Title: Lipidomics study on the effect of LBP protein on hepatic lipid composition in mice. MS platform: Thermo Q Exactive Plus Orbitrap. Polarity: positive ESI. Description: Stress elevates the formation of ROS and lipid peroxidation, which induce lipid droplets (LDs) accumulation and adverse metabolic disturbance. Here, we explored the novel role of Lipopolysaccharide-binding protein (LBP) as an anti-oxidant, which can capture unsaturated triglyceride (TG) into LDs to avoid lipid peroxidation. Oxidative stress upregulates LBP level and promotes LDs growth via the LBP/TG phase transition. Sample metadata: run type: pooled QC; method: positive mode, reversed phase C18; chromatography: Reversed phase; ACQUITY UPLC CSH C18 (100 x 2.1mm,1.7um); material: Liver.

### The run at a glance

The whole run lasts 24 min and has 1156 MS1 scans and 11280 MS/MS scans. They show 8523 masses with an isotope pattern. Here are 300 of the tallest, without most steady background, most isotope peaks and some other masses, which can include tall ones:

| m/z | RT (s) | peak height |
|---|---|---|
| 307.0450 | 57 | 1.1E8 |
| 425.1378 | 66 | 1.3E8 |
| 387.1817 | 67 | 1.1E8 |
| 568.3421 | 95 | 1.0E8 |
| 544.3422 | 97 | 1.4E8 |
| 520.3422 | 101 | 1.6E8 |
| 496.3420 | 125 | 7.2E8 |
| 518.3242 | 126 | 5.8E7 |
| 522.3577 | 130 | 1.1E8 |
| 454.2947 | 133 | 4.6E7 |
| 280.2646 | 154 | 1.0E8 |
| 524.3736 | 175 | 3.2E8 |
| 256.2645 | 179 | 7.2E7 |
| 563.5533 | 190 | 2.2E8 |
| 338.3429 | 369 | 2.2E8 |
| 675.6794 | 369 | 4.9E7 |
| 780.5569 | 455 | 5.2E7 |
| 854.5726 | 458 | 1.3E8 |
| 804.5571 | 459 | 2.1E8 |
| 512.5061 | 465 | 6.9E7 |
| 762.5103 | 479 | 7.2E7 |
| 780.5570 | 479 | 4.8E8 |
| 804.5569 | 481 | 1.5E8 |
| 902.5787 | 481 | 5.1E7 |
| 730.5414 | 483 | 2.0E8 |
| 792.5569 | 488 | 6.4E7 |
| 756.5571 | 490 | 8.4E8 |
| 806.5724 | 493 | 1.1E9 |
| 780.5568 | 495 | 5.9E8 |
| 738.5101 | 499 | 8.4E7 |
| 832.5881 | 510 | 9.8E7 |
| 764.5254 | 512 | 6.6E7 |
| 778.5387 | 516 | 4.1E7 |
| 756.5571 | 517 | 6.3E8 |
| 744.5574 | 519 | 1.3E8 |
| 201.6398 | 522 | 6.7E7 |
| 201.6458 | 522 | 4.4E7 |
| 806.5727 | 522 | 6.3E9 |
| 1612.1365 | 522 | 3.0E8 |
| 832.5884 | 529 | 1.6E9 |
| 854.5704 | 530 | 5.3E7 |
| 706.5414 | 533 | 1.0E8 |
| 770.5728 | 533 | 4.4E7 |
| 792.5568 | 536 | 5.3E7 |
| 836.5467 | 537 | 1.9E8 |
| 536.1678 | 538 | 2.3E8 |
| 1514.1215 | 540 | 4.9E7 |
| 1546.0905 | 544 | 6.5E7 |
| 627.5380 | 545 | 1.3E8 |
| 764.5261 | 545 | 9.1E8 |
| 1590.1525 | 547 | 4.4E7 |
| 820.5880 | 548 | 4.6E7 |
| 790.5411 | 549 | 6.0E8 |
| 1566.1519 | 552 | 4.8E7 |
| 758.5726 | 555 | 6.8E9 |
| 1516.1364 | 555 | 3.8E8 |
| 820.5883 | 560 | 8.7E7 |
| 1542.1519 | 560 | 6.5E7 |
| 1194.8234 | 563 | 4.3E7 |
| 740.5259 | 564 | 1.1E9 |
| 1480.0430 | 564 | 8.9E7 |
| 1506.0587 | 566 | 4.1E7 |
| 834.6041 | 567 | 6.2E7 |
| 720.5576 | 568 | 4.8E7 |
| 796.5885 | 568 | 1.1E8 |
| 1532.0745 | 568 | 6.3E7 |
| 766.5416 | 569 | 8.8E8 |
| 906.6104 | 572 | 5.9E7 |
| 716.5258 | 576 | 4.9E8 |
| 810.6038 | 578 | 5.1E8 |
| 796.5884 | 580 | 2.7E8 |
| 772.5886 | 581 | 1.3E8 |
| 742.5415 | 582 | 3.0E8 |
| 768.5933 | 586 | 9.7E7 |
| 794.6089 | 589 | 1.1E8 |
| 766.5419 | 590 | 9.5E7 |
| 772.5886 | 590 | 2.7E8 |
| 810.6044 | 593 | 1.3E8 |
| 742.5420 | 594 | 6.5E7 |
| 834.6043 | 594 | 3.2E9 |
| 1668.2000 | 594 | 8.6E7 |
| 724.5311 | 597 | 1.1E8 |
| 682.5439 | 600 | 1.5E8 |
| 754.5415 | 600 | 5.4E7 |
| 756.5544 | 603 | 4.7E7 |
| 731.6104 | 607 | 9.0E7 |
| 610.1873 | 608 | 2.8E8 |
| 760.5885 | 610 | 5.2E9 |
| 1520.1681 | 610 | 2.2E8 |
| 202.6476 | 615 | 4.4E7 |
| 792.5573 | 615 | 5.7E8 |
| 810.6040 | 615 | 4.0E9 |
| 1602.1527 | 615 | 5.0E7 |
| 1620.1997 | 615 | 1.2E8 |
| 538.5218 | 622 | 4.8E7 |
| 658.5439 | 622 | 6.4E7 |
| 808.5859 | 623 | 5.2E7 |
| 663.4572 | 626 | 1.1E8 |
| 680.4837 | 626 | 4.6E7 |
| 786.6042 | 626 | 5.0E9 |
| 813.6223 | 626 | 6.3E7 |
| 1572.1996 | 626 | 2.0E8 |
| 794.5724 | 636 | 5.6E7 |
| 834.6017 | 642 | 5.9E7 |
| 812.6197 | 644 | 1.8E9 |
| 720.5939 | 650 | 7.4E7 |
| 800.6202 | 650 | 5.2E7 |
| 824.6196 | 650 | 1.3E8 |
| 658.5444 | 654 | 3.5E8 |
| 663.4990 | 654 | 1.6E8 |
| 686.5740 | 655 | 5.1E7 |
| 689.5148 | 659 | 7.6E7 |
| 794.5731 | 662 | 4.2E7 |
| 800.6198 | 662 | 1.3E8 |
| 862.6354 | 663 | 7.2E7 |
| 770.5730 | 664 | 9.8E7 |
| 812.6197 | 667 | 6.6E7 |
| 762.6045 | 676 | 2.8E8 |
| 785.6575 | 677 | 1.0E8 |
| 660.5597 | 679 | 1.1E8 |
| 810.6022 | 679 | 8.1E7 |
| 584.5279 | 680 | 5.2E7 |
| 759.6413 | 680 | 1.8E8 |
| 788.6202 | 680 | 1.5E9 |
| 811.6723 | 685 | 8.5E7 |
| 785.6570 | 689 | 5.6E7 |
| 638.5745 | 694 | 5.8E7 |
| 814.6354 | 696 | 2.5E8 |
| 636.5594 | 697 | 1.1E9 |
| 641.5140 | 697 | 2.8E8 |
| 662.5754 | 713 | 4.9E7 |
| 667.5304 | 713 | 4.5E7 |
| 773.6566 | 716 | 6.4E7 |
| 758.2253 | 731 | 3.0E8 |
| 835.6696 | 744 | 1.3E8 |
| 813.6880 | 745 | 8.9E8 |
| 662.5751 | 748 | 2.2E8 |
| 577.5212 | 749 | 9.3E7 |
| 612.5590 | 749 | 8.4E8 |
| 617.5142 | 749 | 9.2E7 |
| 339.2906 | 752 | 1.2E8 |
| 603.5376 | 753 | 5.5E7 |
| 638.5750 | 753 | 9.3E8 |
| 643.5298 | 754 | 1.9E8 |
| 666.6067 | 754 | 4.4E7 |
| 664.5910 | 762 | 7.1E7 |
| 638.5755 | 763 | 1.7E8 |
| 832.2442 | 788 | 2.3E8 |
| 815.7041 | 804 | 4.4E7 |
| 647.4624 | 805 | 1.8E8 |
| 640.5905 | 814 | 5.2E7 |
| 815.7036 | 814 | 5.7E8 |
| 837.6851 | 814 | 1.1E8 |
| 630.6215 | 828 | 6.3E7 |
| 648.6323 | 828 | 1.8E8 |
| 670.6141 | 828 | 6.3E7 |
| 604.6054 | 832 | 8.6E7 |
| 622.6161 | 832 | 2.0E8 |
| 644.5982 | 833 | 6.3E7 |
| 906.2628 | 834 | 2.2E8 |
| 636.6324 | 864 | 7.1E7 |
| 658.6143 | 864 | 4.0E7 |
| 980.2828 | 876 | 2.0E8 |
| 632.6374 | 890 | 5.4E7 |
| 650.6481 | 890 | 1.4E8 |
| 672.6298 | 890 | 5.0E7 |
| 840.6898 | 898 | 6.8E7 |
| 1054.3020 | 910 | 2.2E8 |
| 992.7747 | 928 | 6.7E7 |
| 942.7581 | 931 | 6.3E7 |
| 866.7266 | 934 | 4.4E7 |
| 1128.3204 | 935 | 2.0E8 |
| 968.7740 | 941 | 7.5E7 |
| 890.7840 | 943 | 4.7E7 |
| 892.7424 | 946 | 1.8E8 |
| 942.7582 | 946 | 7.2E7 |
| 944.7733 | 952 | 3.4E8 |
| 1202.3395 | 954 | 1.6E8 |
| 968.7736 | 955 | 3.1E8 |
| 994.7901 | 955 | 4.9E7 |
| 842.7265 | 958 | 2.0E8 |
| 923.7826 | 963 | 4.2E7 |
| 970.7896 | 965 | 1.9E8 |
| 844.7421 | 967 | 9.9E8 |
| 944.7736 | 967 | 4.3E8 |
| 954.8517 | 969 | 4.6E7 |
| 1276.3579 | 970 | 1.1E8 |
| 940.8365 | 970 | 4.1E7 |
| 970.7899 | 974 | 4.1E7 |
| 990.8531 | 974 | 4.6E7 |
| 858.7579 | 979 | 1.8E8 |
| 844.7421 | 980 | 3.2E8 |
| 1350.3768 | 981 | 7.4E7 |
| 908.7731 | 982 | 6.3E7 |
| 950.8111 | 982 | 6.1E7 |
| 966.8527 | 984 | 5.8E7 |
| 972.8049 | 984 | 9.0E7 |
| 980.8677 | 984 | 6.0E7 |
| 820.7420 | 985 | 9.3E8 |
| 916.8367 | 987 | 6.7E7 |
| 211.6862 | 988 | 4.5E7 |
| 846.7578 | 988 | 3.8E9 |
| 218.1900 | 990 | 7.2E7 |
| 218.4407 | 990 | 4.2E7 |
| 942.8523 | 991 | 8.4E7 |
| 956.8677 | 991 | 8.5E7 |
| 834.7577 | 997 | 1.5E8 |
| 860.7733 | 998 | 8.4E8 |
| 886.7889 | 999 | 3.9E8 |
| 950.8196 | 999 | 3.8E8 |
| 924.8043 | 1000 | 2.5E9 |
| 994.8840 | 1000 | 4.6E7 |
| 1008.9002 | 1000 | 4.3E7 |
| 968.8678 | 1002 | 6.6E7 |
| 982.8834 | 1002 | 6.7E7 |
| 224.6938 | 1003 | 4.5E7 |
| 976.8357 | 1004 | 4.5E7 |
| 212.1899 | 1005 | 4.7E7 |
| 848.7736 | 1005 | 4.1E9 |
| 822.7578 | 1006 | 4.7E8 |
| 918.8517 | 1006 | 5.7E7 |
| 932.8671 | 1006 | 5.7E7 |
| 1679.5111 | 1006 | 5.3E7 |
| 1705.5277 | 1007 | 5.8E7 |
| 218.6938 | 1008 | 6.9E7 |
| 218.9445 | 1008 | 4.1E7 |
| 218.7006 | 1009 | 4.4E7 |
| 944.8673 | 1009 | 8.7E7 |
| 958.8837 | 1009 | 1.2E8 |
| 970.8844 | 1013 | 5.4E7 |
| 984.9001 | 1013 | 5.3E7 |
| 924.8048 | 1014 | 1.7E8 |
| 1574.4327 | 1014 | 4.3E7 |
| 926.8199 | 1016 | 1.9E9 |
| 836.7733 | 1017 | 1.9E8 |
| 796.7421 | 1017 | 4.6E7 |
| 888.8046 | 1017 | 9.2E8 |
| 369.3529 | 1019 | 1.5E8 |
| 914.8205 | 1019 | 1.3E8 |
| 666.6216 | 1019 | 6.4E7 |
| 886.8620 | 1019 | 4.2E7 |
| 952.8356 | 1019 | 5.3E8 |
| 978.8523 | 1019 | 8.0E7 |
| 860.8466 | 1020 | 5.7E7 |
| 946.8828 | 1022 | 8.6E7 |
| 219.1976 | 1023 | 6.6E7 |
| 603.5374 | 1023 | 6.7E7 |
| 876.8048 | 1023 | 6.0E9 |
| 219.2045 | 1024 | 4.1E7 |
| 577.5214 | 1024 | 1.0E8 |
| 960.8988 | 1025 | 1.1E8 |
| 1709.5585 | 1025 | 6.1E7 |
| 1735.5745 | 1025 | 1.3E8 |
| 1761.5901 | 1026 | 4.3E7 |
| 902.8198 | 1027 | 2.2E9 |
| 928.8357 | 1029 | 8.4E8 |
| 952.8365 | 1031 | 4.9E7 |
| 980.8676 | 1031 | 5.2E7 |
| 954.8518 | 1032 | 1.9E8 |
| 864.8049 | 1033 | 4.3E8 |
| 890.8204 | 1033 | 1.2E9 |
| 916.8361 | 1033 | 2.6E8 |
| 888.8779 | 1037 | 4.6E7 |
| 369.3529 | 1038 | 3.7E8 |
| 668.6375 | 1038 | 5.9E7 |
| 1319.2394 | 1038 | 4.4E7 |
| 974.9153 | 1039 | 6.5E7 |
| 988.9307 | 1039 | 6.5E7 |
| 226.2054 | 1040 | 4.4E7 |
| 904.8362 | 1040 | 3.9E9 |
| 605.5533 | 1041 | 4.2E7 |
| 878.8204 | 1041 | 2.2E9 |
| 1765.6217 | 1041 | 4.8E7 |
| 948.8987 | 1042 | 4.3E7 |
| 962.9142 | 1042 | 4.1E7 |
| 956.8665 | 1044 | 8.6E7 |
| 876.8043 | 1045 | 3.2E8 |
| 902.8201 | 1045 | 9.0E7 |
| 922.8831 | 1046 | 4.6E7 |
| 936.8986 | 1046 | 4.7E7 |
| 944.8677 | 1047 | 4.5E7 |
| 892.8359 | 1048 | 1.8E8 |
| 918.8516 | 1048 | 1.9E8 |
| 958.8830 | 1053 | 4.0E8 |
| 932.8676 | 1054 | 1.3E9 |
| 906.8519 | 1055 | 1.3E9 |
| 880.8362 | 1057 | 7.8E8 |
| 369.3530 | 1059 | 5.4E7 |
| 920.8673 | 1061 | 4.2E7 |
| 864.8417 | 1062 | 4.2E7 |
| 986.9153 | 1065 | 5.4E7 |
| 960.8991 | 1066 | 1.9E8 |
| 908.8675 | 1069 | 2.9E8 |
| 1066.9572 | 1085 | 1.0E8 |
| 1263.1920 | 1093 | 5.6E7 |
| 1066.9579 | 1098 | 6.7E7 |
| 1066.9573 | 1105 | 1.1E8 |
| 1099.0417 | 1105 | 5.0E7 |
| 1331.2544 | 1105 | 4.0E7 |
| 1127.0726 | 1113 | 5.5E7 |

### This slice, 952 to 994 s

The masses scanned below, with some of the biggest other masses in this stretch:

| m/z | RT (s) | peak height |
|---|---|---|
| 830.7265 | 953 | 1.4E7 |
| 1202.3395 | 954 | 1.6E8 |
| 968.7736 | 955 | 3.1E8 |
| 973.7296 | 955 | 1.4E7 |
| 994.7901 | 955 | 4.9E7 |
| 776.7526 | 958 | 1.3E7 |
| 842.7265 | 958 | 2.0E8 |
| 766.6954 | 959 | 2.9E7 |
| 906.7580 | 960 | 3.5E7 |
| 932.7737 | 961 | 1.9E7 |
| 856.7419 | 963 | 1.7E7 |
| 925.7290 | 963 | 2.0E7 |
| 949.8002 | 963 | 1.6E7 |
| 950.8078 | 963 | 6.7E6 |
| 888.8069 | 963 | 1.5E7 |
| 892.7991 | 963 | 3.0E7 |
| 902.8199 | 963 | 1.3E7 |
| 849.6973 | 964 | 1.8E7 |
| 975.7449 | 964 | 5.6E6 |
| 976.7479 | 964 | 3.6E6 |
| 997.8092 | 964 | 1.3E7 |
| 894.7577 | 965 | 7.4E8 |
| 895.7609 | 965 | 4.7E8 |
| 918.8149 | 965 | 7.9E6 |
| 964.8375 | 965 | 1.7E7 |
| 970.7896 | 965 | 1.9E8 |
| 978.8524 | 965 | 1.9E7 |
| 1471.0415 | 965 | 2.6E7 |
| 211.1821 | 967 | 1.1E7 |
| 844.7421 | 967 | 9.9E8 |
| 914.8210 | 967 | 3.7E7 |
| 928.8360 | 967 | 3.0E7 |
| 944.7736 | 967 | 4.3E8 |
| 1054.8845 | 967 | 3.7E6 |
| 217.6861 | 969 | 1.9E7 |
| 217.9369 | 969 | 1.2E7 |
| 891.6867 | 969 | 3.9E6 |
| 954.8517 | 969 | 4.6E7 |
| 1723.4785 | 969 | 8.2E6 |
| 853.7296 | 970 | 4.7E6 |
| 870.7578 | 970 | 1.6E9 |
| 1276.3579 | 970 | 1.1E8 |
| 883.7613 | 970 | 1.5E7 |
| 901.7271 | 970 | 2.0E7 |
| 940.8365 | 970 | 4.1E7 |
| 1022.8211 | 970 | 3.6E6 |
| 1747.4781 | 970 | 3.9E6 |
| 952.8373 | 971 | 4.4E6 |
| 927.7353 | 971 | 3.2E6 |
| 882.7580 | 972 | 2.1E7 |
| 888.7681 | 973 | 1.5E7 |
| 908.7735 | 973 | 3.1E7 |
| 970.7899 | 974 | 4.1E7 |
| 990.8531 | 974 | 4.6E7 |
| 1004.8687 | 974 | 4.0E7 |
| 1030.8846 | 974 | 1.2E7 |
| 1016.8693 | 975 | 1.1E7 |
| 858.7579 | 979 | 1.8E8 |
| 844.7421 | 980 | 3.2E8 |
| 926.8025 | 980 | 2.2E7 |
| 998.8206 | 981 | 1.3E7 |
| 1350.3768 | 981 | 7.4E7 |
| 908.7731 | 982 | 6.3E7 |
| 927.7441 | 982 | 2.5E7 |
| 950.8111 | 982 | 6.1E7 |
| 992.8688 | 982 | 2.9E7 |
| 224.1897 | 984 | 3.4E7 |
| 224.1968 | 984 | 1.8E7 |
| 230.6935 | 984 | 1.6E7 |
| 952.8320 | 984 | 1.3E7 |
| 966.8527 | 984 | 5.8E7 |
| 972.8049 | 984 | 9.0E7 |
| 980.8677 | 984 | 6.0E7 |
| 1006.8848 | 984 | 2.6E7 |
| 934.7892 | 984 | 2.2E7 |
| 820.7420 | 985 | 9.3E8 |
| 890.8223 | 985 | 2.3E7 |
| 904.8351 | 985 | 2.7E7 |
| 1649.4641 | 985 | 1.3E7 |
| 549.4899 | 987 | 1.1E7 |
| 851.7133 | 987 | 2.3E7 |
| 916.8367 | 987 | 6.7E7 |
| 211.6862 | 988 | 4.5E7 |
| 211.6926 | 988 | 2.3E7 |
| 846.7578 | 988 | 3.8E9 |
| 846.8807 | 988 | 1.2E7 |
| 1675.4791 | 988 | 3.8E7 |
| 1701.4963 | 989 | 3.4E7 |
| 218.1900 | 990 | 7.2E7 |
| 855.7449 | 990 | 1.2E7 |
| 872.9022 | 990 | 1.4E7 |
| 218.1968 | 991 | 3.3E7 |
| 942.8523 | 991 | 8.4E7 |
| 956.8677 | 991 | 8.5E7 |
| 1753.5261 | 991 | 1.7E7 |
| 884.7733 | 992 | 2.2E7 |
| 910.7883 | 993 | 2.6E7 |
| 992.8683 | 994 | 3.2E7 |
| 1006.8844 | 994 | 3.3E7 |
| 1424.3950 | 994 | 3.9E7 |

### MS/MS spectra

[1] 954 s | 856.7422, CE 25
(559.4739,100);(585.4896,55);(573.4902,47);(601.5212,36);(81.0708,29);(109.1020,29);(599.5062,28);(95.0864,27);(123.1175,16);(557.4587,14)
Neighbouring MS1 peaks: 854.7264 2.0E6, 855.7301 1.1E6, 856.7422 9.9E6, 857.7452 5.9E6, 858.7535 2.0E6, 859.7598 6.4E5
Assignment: Level 3: TG 51:5 | C54H94O6 | [M+NH4]+.

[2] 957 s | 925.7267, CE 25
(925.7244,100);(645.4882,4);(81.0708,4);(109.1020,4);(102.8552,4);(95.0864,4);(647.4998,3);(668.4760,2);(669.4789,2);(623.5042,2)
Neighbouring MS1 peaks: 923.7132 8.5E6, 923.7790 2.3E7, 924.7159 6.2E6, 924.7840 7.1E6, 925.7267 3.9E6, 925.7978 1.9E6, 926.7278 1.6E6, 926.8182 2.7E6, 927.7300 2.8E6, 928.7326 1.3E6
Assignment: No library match. No formula scored well. Small ions: 109.1020 C8H13+, 95.0864 C7H11+, 81.0708 C6H9+.

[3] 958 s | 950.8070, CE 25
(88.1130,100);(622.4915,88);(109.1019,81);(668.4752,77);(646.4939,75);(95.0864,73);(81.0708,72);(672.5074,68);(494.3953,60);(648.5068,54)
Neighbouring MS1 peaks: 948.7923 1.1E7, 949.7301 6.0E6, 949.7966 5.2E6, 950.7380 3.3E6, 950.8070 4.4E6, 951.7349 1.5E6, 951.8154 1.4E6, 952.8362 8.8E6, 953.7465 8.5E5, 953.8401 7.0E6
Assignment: Fragment formulas: 646.4939 C35H68NO9+, 622.4915 C33H68NO9+, 109.1019 C8H13+. Tentative composition C57H108NO9+. Confidence 0.56.

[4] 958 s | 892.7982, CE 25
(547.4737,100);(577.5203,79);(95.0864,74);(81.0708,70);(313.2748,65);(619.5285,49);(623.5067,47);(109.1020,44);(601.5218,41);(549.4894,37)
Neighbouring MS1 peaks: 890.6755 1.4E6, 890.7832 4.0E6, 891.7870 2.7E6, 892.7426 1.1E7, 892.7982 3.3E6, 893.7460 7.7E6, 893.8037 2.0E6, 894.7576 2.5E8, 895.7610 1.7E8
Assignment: The ion is C55H106NO7+. Confidence 0.95. Likely class: Glycerolipids. A better scan would help confirm this. The spectrum may be mixed.

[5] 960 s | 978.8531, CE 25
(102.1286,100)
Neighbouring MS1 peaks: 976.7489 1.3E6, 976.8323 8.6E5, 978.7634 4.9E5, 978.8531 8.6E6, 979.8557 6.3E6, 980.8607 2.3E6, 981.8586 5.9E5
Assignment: Tentative composition C63H112NO6+. Confidence 0.84.

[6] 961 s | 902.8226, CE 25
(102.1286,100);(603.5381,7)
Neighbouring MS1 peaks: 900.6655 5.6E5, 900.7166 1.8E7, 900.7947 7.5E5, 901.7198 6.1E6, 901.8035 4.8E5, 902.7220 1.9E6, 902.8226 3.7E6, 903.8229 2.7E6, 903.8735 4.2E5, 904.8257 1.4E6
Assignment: The ion is C57H108NO6+. Confidence 0.94.

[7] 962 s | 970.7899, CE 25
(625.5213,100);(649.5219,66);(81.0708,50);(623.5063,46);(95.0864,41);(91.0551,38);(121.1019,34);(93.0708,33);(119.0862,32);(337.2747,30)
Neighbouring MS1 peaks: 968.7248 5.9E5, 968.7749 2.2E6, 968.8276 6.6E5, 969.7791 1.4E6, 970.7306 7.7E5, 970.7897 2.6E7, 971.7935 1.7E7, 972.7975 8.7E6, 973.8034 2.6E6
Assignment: Assigned product ions: 649.5219 C43H69O4+, 623.5063 C41H67O4+, 81.0708 C6H9+. Lipid: TG 60:11 (C63H100O6, [M+NH4]+).

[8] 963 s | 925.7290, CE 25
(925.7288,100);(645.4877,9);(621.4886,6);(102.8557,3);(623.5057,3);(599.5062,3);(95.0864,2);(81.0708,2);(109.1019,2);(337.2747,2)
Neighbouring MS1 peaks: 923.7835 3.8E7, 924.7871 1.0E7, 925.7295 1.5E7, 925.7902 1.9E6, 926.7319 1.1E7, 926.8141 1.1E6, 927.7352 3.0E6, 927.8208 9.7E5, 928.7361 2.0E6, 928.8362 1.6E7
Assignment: The ion is C59H98NaO6+. Confidence 0.92. Likely class: Glycerolipids.

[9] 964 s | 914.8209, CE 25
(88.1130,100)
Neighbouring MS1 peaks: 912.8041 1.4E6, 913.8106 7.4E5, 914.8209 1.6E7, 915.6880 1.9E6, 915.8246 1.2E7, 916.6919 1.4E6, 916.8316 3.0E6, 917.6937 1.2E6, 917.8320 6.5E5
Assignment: Tentative composition C58H108NO6+. Confidence 0.82.

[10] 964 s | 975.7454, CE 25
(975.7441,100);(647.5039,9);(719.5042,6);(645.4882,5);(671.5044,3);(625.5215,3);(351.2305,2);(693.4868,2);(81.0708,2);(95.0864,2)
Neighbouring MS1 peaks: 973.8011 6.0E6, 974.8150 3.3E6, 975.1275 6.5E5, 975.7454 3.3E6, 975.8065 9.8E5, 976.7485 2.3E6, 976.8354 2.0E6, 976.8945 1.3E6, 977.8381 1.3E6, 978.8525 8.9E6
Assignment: Appears at about the same time as scan 7, and the two masses fit one molecule, C63H100O6, as [M+NH4]+ there and [M+Na]+ here. The ion is then C63H100NaO6+.

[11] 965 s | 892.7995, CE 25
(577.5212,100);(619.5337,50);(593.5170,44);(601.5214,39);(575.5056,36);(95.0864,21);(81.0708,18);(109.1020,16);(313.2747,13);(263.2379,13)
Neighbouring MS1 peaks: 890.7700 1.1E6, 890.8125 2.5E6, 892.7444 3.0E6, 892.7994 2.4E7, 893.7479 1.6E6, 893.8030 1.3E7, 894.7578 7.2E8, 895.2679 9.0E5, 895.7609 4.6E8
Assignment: Fragment formulas: 619.5337 C39H71O5+, 593.5170 C37H69O5+, 109.1020 C8H13+, 95.0864 C7H11+, 81.0708 C6H9+. The ion is C55H106NO7+.

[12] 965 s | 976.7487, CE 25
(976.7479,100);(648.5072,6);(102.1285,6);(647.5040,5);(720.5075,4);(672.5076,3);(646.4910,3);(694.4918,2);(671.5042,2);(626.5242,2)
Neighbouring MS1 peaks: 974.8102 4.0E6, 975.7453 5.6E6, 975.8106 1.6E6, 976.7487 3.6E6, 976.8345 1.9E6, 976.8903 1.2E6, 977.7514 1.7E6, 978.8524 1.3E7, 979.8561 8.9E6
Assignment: The ion is C63H100NaO6+. What was isolated is the M+1 isotope of that ion.

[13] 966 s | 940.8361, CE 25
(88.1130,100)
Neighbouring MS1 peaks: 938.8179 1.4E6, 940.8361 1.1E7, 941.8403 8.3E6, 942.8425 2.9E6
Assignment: Tentative composition C60H110NO6+. Confidence 0.82.

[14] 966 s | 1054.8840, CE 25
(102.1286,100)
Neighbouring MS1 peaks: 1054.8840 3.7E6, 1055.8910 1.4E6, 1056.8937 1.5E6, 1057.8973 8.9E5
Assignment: Tentative composition C67H117NNaO6+. This ion alone may not settle the call. Confidence 0.88.

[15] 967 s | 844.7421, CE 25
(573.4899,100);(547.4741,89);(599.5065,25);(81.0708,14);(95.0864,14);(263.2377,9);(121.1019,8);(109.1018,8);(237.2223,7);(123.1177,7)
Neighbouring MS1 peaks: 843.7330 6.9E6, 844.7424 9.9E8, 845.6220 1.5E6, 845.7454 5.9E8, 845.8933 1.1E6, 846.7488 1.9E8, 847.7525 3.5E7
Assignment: Assigned product ions: 599.5065 C39H67O4+, 237.2223 C16H29O+, 123.1177 C9H15+, 109.1018 C8H13+, 95.0864 C7H11+, 81.0708 C6H9+. Level 3: TG 50:4 | C53H94O6 | [M+NH4]+.

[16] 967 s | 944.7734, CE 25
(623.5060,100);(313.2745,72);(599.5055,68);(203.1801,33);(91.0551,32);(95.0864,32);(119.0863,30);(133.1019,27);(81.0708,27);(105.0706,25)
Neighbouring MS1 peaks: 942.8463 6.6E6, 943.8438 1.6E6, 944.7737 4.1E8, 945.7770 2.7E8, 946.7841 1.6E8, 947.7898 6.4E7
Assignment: [M+NH4]+ of TG 58:10, C61H98O6 (rule-based lipid annotation). Only the total of carbons and double bonds is known.

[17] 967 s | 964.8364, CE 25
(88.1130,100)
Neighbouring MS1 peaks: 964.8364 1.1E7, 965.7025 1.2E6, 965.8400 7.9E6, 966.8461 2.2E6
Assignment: Tentative composition C62H110NO6+. Confidence 0.72.

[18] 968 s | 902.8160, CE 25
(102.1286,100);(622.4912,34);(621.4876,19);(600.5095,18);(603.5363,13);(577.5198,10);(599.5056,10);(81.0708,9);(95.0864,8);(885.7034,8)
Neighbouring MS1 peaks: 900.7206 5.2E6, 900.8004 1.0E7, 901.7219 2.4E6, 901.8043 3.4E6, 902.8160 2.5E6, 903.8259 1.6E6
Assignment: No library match. No formula scored well. Small ions: 102.1286 C6H16N+, 95.0864 C7H11+, 81.0708 C6H9+.

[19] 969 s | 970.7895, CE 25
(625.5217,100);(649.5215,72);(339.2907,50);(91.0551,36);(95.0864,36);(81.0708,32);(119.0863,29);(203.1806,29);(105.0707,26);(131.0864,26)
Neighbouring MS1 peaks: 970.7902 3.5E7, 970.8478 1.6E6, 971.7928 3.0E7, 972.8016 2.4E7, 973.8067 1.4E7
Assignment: Fragments: 625.5217 C41H69O4+, 203.1806 C15H23+, 119.0863 C9H11+, 95.0864 C7H11+, 91.0551 C7H7+, 81.0708 C6H9+. Lipid: TG 60:11 (C63H100O6, [M+NH4]+).

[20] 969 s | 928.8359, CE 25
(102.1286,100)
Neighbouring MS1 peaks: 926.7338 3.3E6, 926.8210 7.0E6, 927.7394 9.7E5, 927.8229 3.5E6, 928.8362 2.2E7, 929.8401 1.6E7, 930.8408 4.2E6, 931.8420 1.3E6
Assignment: Tentative composition C59H110NO6+. Confidence 0.73.

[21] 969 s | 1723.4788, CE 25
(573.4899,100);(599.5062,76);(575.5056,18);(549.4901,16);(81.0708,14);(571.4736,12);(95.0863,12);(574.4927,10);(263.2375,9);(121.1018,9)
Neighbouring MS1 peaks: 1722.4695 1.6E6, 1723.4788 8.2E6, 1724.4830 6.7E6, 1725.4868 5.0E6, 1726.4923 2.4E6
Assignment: The ion is C110H196NO12+. This ion alone may not settle the call. Some main peaks are unassigned, so the spectrum may be mixed.

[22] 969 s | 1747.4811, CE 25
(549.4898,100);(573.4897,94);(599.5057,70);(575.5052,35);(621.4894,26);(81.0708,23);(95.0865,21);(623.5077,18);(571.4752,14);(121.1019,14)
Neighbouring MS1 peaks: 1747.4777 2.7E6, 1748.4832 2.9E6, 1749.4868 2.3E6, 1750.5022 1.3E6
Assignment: Tentative composition C112H196NO12+. This ion alone may not settle the call. Some main peaks are unassigned, so the spectrum may be mixed.

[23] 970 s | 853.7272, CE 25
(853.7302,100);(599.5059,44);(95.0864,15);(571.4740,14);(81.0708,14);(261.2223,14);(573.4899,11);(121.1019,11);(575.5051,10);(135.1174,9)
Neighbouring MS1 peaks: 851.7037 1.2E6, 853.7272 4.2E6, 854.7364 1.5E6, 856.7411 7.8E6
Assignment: Ion C55H97O6+, likely [M+H]+ of C55H96O6; structure open. Confidence 0.84.

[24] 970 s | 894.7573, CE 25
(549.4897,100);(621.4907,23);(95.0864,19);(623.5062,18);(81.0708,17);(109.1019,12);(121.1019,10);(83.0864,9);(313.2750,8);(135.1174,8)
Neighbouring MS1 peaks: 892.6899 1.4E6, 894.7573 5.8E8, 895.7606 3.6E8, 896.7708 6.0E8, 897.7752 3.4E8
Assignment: [M+NH4]+ of TG 54:7, C57H96O6 (rule-based lipid annotation).

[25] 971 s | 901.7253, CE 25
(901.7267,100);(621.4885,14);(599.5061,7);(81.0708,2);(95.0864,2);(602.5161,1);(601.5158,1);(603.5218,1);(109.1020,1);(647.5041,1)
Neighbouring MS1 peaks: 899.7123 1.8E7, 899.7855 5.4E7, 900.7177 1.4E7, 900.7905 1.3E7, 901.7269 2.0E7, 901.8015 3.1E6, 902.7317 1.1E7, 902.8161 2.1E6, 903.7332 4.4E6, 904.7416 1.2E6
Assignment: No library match. No formula scored well. Small ions: 109.1020 C8H13+, 95.0864 C7H11+, 81.0708 C6H9+.

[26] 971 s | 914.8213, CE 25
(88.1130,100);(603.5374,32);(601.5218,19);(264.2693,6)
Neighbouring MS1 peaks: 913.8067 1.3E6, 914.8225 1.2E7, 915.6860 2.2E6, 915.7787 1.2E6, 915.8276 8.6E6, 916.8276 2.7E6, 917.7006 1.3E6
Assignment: The ion is C58H108NO6+. Confidence 0.91.

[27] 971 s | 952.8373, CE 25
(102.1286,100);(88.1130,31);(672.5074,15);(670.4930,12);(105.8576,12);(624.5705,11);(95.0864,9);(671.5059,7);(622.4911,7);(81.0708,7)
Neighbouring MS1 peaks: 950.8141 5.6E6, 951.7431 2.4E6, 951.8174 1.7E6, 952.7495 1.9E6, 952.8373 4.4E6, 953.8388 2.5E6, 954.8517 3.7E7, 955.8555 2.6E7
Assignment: Tentative composition C61H110NO6+. A better scan would help confirm this. Confidence 0.90.

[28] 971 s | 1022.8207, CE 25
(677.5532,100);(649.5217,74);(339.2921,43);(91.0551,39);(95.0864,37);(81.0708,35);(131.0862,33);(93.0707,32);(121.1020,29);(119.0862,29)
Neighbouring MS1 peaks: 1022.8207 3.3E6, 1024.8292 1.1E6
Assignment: Tentative composition C67H108NO6+.

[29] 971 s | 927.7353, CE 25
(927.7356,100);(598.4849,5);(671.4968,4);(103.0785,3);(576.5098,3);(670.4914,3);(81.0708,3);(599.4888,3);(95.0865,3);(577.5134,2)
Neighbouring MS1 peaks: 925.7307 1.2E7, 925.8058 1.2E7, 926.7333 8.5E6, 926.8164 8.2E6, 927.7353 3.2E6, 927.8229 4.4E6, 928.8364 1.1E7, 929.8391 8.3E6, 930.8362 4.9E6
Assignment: Tentative composition C59H98NaO6+. What was isolated is the M+2 isotope of that ion. The spectrum may be mixed.

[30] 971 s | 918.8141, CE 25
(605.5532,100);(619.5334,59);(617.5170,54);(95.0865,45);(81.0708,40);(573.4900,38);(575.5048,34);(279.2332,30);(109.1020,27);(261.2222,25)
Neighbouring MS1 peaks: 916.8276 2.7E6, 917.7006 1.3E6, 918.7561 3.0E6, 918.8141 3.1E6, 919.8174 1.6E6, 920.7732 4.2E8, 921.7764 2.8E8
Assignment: Tentative composition C57H108NO7+. A better scan would help confirm this. Confidence 0.76.

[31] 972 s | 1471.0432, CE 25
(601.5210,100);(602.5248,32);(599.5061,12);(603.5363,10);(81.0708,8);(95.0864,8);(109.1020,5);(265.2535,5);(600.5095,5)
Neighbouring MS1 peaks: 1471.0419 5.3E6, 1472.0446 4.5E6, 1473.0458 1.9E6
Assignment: The ion is C81H150NO17P2+. Some main peaks are unassigned, so the spectrum may be mixed.

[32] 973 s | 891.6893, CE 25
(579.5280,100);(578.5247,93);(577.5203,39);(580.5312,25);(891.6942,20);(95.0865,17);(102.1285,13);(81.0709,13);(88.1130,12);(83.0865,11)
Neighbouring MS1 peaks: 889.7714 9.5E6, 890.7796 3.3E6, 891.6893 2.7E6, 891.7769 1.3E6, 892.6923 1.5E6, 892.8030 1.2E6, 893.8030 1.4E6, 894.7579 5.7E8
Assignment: Tentative composition C55H96KO6+. This ion alone may not settle the call.

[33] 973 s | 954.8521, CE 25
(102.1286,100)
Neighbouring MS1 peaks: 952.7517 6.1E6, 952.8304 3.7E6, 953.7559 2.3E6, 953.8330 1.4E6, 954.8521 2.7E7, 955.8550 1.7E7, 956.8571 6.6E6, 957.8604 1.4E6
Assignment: Tentative composition C61H112NO6+. A better scan would help confirm this. Confidence 0.75.

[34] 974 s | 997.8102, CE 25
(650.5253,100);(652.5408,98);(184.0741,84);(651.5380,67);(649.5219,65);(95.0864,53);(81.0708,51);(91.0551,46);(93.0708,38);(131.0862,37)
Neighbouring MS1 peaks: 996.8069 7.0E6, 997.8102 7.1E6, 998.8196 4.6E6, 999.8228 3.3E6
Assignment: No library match. No formula scored well. Small ions: 131.0862 C10H11+, 95.0864 C7H11+, 93.0708 C7H9+, 91.0551 C7H7+, 81.0708 C6H9+. Often a marker: 91.0551 (benzyl or tropylium); isomers are possible.

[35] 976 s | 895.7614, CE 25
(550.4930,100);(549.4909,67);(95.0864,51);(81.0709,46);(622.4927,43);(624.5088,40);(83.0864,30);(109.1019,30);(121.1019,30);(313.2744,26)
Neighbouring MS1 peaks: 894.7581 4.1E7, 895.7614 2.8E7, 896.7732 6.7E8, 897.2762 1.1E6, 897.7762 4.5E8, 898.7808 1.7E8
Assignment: The ion is C57H100NO6+. What was isolated is the M+1 isotope of that ion. Confidence 0.96.

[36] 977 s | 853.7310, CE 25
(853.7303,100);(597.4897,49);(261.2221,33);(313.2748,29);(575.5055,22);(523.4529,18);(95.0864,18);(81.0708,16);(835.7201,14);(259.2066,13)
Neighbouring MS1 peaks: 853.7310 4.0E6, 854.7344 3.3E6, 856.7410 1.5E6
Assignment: The ion is C55H97O6+.

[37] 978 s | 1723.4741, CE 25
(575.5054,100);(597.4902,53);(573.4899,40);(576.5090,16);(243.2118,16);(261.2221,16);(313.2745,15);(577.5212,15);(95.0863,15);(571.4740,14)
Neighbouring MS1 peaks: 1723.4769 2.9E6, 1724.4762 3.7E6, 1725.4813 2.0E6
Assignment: The ion is C110H196NO12+. This ion alone may not settle the call. Some main peaks are unassigned, so the spectrum may be mixed.

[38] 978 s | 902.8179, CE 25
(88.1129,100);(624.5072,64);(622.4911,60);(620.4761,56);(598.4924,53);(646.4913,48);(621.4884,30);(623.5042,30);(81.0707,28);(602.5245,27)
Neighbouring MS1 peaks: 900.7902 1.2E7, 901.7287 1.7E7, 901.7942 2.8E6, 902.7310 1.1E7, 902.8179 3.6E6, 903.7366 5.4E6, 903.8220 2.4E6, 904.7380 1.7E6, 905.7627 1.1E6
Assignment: Tentative composition C57H108NO6+. A better scan would help confirm this. The spectrum may be mixed.

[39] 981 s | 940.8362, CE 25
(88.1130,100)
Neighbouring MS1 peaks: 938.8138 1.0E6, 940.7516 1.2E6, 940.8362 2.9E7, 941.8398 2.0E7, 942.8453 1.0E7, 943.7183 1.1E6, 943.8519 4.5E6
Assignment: Tentative composition C60H110NO6+. Confidence 0.74.

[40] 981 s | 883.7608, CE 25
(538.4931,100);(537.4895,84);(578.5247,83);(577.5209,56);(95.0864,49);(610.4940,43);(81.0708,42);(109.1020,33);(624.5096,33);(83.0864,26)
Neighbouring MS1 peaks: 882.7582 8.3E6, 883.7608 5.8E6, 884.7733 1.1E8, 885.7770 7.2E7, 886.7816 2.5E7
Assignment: The ion is C56H100NO6+. What was isolated is the M+1 isotope of that ion.

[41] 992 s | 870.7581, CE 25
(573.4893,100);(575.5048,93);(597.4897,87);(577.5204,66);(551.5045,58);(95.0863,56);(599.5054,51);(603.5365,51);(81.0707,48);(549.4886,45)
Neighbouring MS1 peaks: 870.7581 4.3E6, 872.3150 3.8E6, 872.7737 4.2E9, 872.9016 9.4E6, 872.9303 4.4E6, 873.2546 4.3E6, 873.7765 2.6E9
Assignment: triacylglycerol; TG 52:5; C55H96O6; [M+NH4]+.

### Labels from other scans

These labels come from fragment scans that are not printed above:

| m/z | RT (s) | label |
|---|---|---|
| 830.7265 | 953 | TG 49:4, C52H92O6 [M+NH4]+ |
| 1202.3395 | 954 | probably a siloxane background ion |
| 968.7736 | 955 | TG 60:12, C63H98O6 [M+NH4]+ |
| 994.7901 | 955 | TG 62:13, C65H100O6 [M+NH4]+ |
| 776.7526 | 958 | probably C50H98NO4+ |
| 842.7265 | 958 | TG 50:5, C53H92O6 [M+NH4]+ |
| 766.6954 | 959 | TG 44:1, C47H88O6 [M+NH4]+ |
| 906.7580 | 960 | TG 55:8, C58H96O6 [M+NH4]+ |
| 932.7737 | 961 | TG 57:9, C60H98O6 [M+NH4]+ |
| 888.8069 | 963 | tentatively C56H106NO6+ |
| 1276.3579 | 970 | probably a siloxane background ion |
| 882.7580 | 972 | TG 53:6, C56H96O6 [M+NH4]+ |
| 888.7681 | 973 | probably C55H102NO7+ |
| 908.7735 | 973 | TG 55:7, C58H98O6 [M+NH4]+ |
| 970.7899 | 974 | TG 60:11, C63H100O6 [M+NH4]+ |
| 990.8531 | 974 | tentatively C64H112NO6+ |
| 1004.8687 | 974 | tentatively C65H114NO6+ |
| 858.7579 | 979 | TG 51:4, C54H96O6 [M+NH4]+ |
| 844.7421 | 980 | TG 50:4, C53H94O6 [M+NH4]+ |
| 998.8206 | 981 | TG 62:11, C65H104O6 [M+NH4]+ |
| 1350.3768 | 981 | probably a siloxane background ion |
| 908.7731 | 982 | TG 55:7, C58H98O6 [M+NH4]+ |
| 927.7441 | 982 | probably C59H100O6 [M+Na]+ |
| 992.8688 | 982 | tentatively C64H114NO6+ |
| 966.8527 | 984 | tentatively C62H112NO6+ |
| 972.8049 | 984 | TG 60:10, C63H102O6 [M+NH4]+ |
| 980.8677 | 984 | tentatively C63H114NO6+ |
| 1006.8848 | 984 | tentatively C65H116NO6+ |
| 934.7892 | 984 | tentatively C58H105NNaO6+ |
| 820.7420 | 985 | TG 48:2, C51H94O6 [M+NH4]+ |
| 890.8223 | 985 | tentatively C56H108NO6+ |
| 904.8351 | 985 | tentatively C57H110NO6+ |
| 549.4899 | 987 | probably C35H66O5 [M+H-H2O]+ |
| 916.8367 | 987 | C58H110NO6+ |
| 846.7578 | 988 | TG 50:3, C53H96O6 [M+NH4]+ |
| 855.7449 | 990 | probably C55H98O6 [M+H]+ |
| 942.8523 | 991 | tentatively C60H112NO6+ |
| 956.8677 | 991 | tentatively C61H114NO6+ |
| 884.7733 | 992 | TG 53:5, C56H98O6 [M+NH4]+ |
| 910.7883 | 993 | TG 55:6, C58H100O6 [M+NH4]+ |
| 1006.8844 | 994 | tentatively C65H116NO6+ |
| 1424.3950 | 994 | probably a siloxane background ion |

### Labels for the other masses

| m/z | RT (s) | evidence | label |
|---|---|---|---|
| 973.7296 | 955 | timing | probably [M+Na]+ of the molecule that gives 968.7736 (TG 60:12) |
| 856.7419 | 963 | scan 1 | TG 51:5, C54H94O6 [M+NH4]+ |
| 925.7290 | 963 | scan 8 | C59H98NaO6+ |
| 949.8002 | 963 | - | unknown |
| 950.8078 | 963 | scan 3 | tentatively C57H108NO9+ |
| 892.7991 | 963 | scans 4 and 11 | probably C55H106NO7+ (the spectrum may be mixed) |
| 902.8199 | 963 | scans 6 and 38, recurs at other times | C57H108NO6+ (perhaps background, or a peak's tail) |
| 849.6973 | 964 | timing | probably [M+Na]+ of the molecule that gives 844.7421 (TG 50:4) |
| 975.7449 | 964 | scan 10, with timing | probably [M+Na]+ of the molecule that gives 970.7896 (TG 60:11) |
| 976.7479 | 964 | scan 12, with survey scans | probably an isotope peak of 975.7449 |
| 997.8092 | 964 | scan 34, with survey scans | probably an isotope peak of 996.8060 |
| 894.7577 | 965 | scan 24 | TG 54:7, C57H96O6 [M+NH4]+ |
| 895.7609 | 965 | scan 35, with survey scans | probably an isotope peak of 894.7577 |
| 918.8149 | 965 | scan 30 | tentatively C57H108NO7+ |
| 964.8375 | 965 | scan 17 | tentatively C62H110NO6+ |
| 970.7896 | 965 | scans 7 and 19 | TG 60:11, C63H100O6 [M+NH4]+ |
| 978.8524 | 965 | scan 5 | tentatively C63H112NO6+ |
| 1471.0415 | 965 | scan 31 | probably C81H150NO17P2+ (the spectrum may be mixed) |
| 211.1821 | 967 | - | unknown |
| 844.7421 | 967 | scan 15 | TG 50:4, C53H94O6 [M+NH4]+ |
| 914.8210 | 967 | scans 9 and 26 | tentatively C58H108NO6+ |
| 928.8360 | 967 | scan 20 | tentatively C59H110NO6+ |
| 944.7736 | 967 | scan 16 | TG 58:10, C61H98O6 [M+NH4]+ |
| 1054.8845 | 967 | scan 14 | tentatively C67H117NNaO6+ |
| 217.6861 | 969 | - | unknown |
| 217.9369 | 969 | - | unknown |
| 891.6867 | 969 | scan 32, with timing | probably [M+K]+ of the molecule that gives 870.7578 (TG 52:5) |
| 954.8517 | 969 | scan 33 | tentatively C61H112NO6+ |
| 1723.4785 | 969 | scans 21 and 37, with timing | probably [2M+NH4]+ of the molecule that gives 870.7578 (TG 52:5) |
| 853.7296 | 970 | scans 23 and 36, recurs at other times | probably C55H96O6 [M+H]+ (perhaps background, or a peak's tail) |
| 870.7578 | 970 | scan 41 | TG 52:5, C55H96O6 [M+NH4]+ |
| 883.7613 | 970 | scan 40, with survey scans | probably an isotope peak of 882.7580 |
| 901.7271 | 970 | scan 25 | unknown |
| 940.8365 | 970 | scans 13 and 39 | tentatively C60H110NO6+ |
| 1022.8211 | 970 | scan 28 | tentatively C67H108NO6+ |
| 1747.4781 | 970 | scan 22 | tentatively C112H196NO12+ (the spectrum may be mixed) |
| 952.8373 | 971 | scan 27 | tentatively C61H110NO6+ |
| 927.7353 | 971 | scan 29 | perhaps an isotope peak of C59H98NaO6+ |
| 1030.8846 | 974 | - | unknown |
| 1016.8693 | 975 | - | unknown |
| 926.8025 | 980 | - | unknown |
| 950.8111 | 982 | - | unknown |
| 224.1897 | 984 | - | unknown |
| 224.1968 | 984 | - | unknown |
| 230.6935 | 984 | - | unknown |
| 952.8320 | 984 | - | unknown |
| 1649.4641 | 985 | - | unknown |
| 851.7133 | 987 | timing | probably [M+Na]+ of the molecule that gives 846.7578 (TG 50:3) |
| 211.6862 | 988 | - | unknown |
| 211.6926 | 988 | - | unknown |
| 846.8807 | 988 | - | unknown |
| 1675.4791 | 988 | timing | probably [2M+NH4]+ of the molecule that gives 846.7578 (TG 50:3) |
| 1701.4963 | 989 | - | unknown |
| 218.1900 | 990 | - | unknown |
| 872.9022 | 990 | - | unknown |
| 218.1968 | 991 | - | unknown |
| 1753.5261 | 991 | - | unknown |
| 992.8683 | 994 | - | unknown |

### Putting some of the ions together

- At 955 s, 2 masses probably come from one molecule, TG 60:12 (C63H98O6): 968.7736 [M+NH4]+ and 973.7296 [M+Na]+.
- At 965 s, 2 masses probably come from one molecule, TG 60:11 (C63H100O6): 970.7896 [M+NH4]+ and 975.7449 [M+Na]+.
- At 967 s, 2 masses probably come from one molecule, TG 50:4 (C53H94O6): 844.7421 [M+NH4]+ and 849.6973 [M+Na]+.
- At 970 s, 3 masses probably come from one molecule, TG 52:5 (C55H96O6): 870.7578 [M+NH4]+, 891.6867 [M+K]+ and 1723.4785 [2M+NH4]+.
- At 988 s, 3 masses probably come from one molecule, TG 50:3 (C53H96O6): 846.7578 [M+NH4]+, 851.7133 [M+Na]+ and 1675.4791 [2M+NH4]+.